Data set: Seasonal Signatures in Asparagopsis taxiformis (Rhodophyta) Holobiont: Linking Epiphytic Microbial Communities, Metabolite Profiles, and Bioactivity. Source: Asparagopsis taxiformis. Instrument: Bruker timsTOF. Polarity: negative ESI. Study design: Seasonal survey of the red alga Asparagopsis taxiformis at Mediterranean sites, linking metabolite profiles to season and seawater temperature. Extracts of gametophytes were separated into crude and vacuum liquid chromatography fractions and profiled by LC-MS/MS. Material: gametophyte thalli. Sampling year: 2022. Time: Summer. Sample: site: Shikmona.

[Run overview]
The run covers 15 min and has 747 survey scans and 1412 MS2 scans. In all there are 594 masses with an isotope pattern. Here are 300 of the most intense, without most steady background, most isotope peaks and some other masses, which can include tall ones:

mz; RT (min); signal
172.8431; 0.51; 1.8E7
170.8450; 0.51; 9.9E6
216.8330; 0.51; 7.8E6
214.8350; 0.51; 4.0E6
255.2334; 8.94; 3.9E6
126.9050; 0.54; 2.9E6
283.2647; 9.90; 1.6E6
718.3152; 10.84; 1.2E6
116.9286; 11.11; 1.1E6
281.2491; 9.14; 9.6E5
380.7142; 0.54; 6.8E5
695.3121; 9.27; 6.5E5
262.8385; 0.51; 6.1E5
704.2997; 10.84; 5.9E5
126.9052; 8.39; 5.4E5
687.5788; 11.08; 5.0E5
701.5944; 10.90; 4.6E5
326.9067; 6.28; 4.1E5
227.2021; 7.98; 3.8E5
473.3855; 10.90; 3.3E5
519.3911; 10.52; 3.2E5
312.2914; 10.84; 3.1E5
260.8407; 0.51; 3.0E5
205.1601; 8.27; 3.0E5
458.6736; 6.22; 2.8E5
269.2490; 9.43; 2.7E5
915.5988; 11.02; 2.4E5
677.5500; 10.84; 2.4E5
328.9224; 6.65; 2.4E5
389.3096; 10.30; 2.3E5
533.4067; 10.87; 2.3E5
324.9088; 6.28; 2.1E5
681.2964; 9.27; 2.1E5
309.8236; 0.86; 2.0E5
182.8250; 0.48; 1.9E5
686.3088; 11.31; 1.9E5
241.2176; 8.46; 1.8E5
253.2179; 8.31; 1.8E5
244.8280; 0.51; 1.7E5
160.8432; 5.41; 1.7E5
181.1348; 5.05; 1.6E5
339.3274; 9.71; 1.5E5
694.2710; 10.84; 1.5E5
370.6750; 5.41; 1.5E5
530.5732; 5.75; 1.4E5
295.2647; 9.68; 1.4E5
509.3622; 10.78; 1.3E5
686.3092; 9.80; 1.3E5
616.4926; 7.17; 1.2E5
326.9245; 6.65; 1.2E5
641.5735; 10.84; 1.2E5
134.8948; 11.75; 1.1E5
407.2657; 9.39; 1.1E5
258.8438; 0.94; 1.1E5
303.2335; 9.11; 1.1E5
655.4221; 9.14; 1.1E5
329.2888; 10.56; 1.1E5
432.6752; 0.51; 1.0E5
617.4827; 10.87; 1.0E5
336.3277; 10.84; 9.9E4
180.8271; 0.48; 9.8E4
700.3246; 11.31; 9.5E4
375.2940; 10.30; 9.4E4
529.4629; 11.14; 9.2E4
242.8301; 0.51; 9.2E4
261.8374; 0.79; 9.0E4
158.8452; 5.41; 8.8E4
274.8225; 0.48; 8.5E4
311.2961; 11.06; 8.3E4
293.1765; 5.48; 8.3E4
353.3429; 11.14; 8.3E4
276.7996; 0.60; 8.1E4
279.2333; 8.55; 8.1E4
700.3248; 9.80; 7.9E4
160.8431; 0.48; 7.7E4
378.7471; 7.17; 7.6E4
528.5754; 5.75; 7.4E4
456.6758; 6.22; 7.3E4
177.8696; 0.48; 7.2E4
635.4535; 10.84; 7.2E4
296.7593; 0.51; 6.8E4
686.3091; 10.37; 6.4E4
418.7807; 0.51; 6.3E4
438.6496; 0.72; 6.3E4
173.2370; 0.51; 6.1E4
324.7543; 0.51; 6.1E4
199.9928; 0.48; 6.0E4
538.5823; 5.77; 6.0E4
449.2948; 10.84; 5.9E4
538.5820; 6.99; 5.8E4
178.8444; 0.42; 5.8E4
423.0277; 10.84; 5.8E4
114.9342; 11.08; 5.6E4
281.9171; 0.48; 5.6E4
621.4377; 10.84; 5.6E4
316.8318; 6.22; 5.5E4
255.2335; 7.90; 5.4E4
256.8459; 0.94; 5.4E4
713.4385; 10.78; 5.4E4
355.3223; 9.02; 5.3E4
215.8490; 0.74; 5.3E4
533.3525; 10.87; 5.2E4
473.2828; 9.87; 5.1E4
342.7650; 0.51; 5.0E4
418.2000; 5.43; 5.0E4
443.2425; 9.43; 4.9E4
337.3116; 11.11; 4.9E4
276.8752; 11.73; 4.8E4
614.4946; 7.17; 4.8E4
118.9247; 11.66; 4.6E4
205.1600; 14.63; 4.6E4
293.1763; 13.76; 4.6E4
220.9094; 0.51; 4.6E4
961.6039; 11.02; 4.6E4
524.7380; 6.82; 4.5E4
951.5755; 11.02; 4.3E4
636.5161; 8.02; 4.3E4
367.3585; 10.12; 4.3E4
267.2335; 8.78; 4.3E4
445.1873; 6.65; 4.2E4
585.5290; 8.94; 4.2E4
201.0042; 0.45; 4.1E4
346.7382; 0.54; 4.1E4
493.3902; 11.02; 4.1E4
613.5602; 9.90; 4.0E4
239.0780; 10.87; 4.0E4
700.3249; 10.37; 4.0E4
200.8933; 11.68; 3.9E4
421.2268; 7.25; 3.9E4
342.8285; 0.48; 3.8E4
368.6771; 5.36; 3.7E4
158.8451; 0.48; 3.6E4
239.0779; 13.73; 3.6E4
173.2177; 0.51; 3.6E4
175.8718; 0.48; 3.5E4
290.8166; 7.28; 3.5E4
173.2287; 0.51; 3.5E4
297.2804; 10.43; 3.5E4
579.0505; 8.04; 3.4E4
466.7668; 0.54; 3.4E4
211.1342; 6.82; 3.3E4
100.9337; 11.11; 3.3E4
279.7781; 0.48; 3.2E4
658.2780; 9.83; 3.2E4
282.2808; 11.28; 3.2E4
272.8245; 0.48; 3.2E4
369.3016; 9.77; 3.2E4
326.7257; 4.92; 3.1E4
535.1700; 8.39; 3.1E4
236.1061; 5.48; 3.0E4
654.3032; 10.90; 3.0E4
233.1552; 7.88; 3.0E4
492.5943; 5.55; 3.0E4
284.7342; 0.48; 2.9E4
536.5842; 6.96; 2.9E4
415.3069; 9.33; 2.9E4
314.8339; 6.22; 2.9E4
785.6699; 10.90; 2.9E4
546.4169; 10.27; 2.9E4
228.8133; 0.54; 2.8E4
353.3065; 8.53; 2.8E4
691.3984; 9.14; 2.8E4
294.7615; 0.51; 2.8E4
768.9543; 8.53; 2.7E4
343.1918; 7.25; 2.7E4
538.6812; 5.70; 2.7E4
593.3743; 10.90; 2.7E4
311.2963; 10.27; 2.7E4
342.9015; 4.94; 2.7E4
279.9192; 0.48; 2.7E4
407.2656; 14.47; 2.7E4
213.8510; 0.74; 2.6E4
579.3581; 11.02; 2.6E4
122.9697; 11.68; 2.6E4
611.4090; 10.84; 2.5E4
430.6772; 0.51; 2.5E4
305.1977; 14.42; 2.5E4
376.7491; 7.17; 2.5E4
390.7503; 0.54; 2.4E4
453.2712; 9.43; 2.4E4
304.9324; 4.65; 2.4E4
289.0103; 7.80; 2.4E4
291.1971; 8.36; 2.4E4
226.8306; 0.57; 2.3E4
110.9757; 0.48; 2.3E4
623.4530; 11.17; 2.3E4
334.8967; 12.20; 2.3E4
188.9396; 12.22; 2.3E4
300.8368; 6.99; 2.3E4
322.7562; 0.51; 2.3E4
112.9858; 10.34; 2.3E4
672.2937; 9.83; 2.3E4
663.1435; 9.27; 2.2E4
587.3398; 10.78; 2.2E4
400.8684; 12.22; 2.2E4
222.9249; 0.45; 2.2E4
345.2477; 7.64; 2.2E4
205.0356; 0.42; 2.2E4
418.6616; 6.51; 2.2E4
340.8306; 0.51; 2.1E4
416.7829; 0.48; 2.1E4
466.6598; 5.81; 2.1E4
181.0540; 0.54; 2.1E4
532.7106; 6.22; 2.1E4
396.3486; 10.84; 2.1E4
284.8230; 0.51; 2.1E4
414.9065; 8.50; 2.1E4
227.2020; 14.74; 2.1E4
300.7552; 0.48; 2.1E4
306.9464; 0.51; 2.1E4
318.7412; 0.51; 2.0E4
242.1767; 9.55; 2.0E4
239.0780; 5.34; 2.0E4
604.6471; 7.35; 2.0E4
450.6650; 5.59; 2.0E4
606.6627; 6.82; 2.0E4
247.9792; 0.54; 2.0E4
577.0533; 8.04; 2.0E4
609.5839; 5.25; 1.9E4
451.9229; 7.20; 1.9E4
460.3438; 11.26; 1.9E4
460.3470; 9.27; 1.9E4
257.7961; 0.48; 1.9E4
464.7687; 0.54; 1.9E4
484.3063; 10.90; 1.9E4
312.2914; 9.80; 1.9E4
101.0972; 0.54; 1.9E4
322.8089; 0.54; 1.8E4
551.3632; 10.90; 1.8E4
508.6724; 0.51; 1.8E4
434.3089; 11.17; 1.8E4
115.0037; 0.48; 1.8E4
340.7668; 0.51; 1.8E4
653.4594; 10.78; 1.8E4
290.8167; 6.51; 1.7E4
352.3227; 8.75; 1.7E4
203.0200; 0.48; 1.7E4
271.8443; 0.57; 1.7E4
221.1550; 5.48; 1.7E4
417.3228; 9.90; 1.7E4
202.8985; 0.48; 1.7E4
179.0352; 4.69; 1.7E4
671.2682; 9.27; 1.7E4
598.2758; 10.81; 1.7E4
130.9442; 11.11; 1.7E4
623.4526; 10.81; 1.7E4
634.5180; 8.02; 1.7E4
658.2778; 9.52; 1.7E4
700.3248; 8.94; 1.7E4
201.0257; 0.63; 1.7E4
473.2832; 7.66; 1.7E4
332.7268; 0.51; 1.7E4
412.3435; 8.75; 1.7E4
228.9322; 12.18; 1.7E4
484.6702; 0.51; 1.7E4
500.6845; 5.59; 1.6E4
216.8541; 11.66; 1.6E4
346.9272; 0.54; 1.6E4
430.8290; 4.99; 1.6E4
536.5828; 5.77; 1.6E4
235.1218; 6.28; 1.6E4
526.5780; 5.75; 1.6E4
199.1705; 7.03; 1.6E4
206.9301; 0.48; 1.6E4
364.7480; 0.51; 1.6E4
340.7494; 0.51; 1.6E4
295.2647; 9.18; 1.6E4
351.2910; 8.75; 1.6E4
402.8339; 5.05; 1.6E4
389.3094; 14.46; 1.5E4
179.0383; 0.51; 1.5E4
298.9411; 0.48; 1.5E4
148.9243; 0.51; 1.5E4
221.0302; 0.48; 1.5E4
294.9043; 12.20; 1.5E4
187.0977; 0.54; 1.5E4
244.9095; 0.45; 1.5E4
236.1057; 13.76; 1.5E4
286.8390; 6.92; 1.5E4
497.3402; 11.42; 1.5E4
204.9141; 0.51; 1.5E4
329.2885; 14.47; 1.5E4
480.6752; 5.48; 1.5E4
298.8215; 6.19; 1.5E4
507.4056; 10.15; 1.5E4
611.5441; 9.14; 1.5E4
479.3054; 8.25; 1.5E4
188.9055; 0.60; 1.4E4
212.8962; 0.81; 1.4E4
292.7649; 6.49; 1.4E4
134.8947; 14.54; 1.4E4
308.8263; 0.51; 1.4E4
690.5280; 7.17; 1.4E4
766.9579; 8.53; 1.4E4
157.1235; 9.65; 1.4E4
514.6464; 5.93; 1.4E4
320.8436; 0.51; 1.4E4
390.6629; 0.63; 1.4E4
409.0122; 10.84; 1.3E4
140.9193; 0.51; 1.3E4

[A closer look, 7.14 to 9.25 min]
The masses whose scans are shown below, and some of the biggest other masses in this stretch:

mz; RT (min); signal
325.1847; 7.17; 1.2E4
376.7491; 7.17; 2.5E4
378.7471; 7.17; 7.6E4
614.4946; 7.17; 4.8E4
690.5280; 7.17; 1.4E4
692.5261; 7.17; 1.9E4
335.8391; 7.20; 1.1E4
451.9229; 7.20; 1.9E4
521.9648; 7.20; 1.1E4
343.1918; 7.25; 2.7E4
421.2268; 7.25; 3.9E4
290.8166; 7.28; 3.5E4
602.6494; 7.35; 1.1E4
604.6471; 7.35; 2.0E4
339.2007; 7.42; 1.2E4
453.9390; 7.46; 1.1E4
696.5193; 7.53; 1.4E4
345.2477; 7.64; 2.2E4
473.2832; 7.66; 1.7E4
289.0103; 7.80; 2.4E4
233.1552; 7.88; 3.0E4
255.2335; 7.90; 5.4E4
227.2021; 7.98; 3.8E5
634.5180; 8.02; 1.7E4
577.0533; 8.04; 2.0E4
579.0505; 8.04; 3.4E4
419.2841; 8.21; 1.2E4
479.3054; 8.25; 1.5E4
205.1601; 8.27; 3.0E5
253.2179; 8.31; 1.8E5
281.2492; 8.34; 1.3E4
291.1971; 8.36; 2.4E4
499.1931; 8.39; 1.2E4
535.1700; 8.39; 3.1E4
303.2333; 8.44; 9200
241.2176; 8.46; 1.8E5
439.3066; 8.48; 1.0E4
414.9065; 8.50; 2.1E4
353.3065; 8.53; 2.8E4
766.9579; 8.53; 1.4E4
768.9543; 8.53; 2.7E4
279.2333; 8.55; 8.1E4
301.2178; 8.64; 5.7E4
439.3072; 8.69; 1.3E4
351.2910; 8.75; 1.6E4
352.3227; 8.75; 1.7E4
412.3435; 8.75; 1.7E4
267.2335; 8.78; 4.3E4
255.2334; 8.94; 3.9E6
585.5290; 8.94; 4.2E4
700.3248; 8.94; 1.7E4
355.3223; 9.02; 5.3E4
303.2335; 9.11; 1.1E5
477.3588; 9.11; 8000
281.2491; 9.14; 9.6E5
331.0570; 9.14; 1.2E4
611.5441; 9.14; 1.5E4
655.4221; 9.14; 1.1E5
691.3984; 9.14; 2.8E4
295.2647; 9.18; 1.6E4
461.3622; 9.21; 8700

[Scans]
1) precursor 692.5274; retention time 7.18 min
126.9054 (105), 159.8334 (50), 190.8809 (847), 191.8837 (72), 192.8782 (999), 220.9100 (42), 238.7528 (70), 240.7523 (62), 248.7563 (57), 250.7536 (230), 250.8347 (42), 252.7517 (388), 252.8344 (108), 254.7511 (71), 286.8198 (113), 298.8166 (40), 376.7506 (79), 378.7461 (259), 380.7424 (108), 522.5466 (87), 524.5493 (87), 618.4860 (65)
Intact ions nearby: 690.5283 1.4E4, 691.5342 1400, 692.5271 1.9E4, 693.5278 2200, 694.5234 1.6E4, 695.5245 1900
Reads as inorganic or metal-containing ion.

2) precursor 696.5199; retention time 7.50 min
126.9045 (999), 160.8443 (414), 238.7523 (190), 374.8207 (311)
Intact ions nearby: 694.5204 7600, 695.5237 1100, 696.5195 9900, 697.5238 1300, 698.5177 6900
Reads as inorganic or metal-containing ion.

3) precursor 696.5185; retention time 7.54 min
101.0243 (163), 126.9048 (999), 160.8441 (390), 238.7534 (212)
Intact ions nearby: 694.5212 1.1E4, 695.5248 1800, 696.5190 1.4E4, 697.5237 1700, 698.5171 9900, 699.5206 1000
Reads as inorganic or metal-containing ion.

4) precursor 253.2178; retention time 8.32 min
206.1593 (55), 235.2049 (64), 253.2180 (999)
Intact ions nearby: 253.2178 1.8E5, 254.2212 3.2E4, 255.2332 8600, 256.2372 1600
Composition C16H29O2-; not identified further. A better scan would help confirm this.

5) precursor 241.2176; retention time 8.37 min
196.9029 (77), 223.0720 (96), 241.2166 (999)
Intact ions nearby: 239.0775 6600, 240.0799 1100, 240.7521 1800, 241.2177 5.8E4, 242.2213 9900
Composition C15H29O2-; not identified further. A better scan would help confirm this.

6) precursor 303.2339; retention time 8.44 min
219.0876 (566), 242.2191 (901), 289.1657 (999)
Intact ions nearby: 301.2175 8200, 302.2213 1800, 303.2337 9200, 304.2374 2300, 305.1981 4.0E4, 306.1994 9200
Best ion formula, uncertain: C20H31O2-. Some main peaks are unassigned, so the spectrum may be mixed.

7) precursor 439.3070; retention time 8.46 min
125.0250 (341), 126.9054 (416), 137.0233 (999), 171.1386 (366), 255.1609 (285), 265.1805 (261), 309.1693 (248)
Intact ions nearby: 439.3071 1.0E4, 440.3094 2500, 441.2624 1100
Best ion formula, uncertain: C25H43O6-.

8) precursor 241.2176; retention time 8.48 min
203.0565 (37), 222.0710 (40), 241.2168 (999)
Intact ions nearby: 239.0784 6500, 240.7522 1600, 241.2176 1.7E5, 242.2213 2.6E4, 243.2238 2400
Best ion formula, uncertain: C15H29O2-.

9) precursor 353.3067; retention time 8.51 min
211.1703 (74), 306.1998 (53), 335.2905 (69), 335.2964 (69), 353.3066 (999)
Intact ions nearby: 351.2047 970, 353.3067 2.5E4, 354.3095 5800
Ion C22H41O3-, likely [M-H]- of C22H42O3; structure open.
Peaks: 353.3066 C22H41O3- precursor; 335.2964 C22H39O2- (H2O lost); 211.1703 C13H23O2- (C9H18O lost)
Candidates for C22H42O3 [M-H]-, with the chance of each: 12-(3-octyloxiran-2-yl)dodecanoic acid, CCCCCCCCC1OC1CCCCCCCCCCCC(=O)O, p=21%; none of these, p=79%

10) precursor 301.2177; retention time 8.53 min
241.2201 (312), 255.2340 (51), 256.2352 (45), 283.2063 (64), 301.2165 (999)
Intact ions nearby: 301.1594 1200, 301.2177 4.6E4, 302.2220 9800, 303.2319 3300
Composition C20H29O2-; not identified further.

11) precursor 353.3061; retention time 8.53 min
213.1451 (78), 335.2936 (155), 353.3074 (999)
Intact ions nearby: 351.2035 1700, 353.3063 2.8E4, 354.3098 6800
Composition C22H41O3-; not identified further. A better scan would help confirm this.

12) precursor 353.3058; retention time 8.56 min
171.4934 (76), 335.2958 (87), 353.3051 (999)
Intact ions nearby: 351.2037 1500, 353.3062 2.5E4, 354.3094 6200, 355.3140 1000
Composition C22H41O3-; not identified further. A better scan would help confirm this.
Peaks: 353.3051 C22H41O3- precursor; 335.2958 C22H39O2- (H2O lost)

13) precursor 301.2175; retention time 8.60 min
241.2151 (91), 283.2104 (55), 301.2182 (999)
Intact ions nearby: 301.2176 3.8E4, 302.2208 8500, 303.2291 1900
Composition C20H29O2-; not identified further. A better scan would help confirm this.

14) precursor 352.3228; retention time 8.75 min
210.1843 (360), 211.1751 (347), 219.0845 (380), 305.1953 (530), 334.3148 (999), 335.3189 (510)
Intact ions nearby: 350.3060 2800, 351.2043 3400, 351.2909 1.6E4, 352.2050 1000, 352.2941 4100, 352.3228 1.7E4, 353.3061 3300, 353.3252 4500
Composition C22H42NO2-; not identified further. A better scan would help confirm this.

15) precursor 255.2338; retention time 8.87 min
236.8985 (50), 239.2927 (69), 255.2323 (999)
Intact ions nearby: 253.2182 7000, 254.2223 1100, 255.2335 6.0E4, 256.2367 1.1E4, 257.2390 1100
Composition C16H31O2-; not identified further. A better scan would help confirm this.

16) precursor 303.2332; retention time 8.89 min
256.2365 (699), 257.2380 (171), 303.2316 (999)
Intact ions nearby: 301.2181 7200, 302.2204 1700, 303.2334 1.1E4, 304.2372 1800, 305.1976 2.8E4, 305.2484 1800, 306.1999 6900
Best ion formula, uncertain: C20H31O2-. A better scan would help confirm this.

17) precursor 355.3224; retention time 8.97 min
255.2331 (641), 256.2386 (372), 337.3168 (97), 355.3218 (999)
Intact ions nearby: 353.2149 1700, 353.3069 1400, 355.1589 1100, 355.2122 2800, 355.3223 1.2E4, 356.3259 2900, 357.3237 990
Composition C22H43O3-; not identified further.
Peaks: 355.3218 C22H43O3- precursor; 255.2331 C16H31O2- (C6H12O lost)

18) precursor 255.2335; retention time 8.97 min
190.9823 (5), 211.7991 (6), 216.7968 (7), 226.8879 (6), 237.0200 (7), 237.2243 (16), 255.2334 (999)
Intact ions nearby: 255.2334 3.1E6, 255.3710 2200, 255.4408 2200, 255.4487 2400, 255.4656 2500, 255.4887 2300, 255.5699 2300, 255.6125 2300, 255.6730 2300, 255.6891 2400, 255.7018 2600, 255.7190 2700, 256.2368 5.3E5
Best ion formula, uncertain: C16H31O2-.

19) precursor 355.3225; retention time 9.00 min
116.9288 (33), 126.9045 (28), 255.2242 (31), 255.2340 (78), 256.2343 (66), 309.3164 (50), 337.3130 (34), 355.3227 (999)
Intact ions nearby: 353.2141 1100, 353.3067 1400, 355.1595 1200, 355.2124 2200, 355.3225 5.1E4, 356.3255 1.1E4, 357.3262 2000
Composition C22H43O3-; not identified further. A better scan would help confirm this.

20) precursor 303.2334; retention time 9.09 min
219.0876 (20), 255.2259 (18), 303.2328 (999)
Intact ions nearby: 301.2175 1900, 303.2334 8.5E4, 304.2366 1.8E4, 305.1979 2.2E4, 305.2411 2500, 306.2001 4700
Best ion formula, uncertain: C20H31O2-. A better scan would help confirm this.

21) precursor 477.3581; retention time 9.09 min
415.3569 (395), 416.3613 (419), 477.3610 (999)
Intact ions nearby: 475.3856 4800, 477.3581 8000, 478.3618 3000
Composition C29H49O5-; not identified further. A better scan would help confirm this.

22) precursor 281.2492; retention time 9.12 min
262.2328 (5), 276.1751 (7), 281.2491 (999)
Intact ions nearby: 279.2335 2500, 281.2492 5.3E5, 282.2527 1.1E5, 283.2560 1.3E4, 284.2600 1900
Composition C18H33O2-; not identified further. A better scan would help confirm this.

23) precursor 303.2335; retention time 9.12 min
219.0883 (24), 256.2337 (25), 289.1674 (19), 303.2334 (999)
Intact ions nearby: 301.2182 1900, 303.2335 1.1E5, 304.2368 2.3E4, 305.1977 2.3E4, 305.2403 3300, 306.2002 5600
Best ion formula, uncertain: C20H31O2-. A better scan would help confirm this.

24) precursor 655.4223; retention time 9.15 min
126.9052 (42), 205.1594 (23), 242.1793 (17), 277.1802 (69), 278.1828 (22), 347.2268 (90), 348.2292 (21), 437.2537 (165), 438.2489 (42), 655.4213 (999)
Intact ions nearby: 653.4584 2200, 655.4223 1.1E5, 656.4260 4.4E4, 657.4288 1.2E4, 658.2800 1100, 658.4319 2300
Ion C39H59O8-, likely [M-H]- of C39H60O8; structure open.
Peaks: 655.4213 C39H59O8- precursor; 437.2537 C24H37O7-; 277.1802 C17H25O3-; 205.1594 C14H21O-
Candidates for C39H60O8 [M-H]-, with the chance of each: CC(C)(C)c1cc(CCC(=O)OCC(CO)(CO)COC(=O)CCc2cc(C(C)(C)C)c(O)c(C(C)(C)C)c2)cc(C(C)(C)C)c1O, p=46%; CC(COCOC(=O)CCc1cc(C(C)(C)C)c(O)c(C(C)(C)C)c1)OCOC(=O)CCc1cc(C(C)(C)C)c(O)c(C(C)(C)C)c1, p=5%; CC(C)(C)c1cc(CCC(=O)OCC(C)(COC(=O)CCc2cc(C(C)(C)C)c(O)c(C(C)(C)C)c2)C(O)O)cc(C(C)(C)C)c1O, p=5%; CC(C)(C)c1cc(CCC(=O)OCOCCCOCOC(=O)CCc2cc(C(C)(C)C)c(O)c(C(C)(C)C)c2)cc(C(C)(C)C)c1O, p=4%; none of these, p=40%

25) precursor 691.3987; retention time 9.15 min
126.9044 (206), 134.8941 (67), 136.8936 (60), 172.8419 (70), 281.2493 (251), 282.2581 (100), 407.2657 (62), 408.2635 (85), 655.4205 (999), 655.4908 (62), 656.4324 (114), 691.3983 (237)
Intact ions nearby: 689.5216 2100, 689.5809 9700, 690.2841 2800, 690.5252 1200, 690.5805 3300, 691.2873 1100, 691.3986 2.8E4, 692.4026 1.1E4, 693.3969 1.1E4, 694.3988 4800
Elutes with scan 24, and the two masses fit one molecule, C39H60O8, as [M-H]- there and [M+Cl]- here. [M+Cl]- of C39H60O8; best candidate, uncertain: CC(C)(C)c1cc(CCC(=O)OCC(CO)(CO)COC(=O)CCc2cc(C(C)(C)C)c(O)c(C(C)(C)C)c2)cc(C(C)(C)C)c1O. Another ion of the same compound would help confirm this.
Peaks: 691.3983 C39H60ClO8- precursor; 656.4324 C39H60O8-•; 655.4205 C39H59O8- (HCl lost); 407.2657 C20H39O8-; 281.2493 C18H33O2-

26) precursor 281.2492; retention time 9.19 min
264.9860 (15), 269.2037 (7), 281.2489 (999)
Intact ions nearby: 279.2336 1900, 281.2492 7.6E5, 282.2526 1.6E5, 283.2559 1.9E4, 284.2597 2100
Composition C18H33O2-; not identified further. A better scan would help confirm this.

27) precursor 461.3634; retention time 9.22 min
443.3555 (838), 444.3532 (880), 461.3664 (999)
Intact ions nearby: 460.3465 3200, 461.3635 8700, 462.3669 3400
Best ion formula, uncertain: C29H49O4-.

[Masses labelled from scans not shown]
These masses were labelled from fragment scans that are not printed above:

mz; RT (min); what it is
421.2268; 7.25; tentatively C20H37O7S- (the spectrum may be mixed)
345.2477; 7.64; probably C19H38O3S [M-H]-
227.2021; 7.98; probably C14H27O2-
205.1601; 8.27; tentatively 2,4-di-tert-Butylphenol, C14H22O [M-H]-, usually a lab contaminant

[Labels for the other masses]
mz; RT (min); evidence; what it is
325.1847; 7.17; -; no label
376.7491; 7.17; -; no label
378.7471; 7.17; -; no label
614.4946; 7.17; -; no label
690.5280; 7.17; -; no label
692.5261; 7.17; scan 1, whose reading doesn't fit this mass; no label
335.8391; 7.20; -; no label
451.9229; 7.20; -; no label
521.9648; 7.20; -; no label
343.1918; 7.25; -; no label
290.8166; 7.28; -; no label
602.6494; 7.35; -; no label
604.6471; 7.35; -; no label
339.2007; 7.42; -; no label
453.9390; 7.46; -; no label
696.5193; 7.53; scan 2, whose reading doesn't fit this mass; no label
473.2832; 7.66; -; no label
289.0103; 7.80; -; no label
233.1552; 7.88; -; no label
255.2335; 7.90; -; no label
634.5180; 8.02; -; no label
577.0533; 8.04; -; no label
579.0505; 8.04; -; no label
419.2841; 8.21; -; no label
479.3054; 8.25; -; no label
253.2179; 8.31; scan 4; probably C16H29O2-
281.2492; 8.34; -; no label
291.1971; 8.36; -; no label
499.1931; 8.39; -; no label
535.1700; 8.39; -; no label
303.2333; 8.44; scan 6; tentatively C20H31O2- (the spectrum may be mixed)
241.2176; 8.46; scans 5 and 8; probably C15H29O2-
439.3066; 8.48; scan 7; tentatively C25H43O6-
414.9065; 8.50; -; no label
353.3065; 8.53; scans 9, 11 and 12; probably C22H42O3 [M-H]-
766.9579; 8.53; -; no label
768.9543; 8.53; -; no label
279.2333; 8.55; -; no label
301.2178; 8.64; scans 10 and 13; probably C20H29O2-
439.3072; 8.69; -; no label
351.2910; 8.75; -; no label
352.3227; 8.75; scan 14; probably C22H42NO2-
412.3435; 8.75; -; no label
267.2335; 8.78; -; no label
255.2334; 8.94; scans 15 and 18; probably C16H31O2-
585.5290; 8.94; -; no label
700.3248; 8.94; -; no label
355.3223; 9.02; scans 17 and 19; C22H43O3-
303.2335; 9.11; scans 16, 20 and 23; tentatively C20H31O2-
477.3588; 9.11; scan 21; probably C29H49O5-
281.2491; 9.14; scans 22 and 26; probably C18H33O2-
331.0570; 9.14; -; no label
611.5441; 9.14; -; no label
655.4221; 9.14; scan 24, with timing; probably [M-H]- of the molecule that gives 691.3984 (C39H60O8), usually a lab contaminant
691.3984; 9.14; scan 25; tentatively CC(C)(C)c1cc(CCC(=O)OCC(CO)(CO)COC(=O)CCc2cc(C(C)(C)C)c(O)c(C(C)(C)C)c2)cc(C(C)(C)C)c1O, C39H60O8 [M+Cl]-, usually a lab contaminant
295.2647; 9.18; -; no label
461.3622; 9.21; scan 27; tentatively C29H49O4-

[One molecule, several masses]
- At 9.14 min, 2 masses probably come from one molecule, tentatively CC(C)(C)c1cc(CCC(=O)OCC(CO)(CO)COC(=O)CCc2cc(C(C)(C)C)c(O)c(C(C)(C)C)c2)cc(C(C)(C)C)c1O (C39H60O8), usually a lab contaminant: 691.3984 [M+Cl]- and 655.4221 [M-H]-.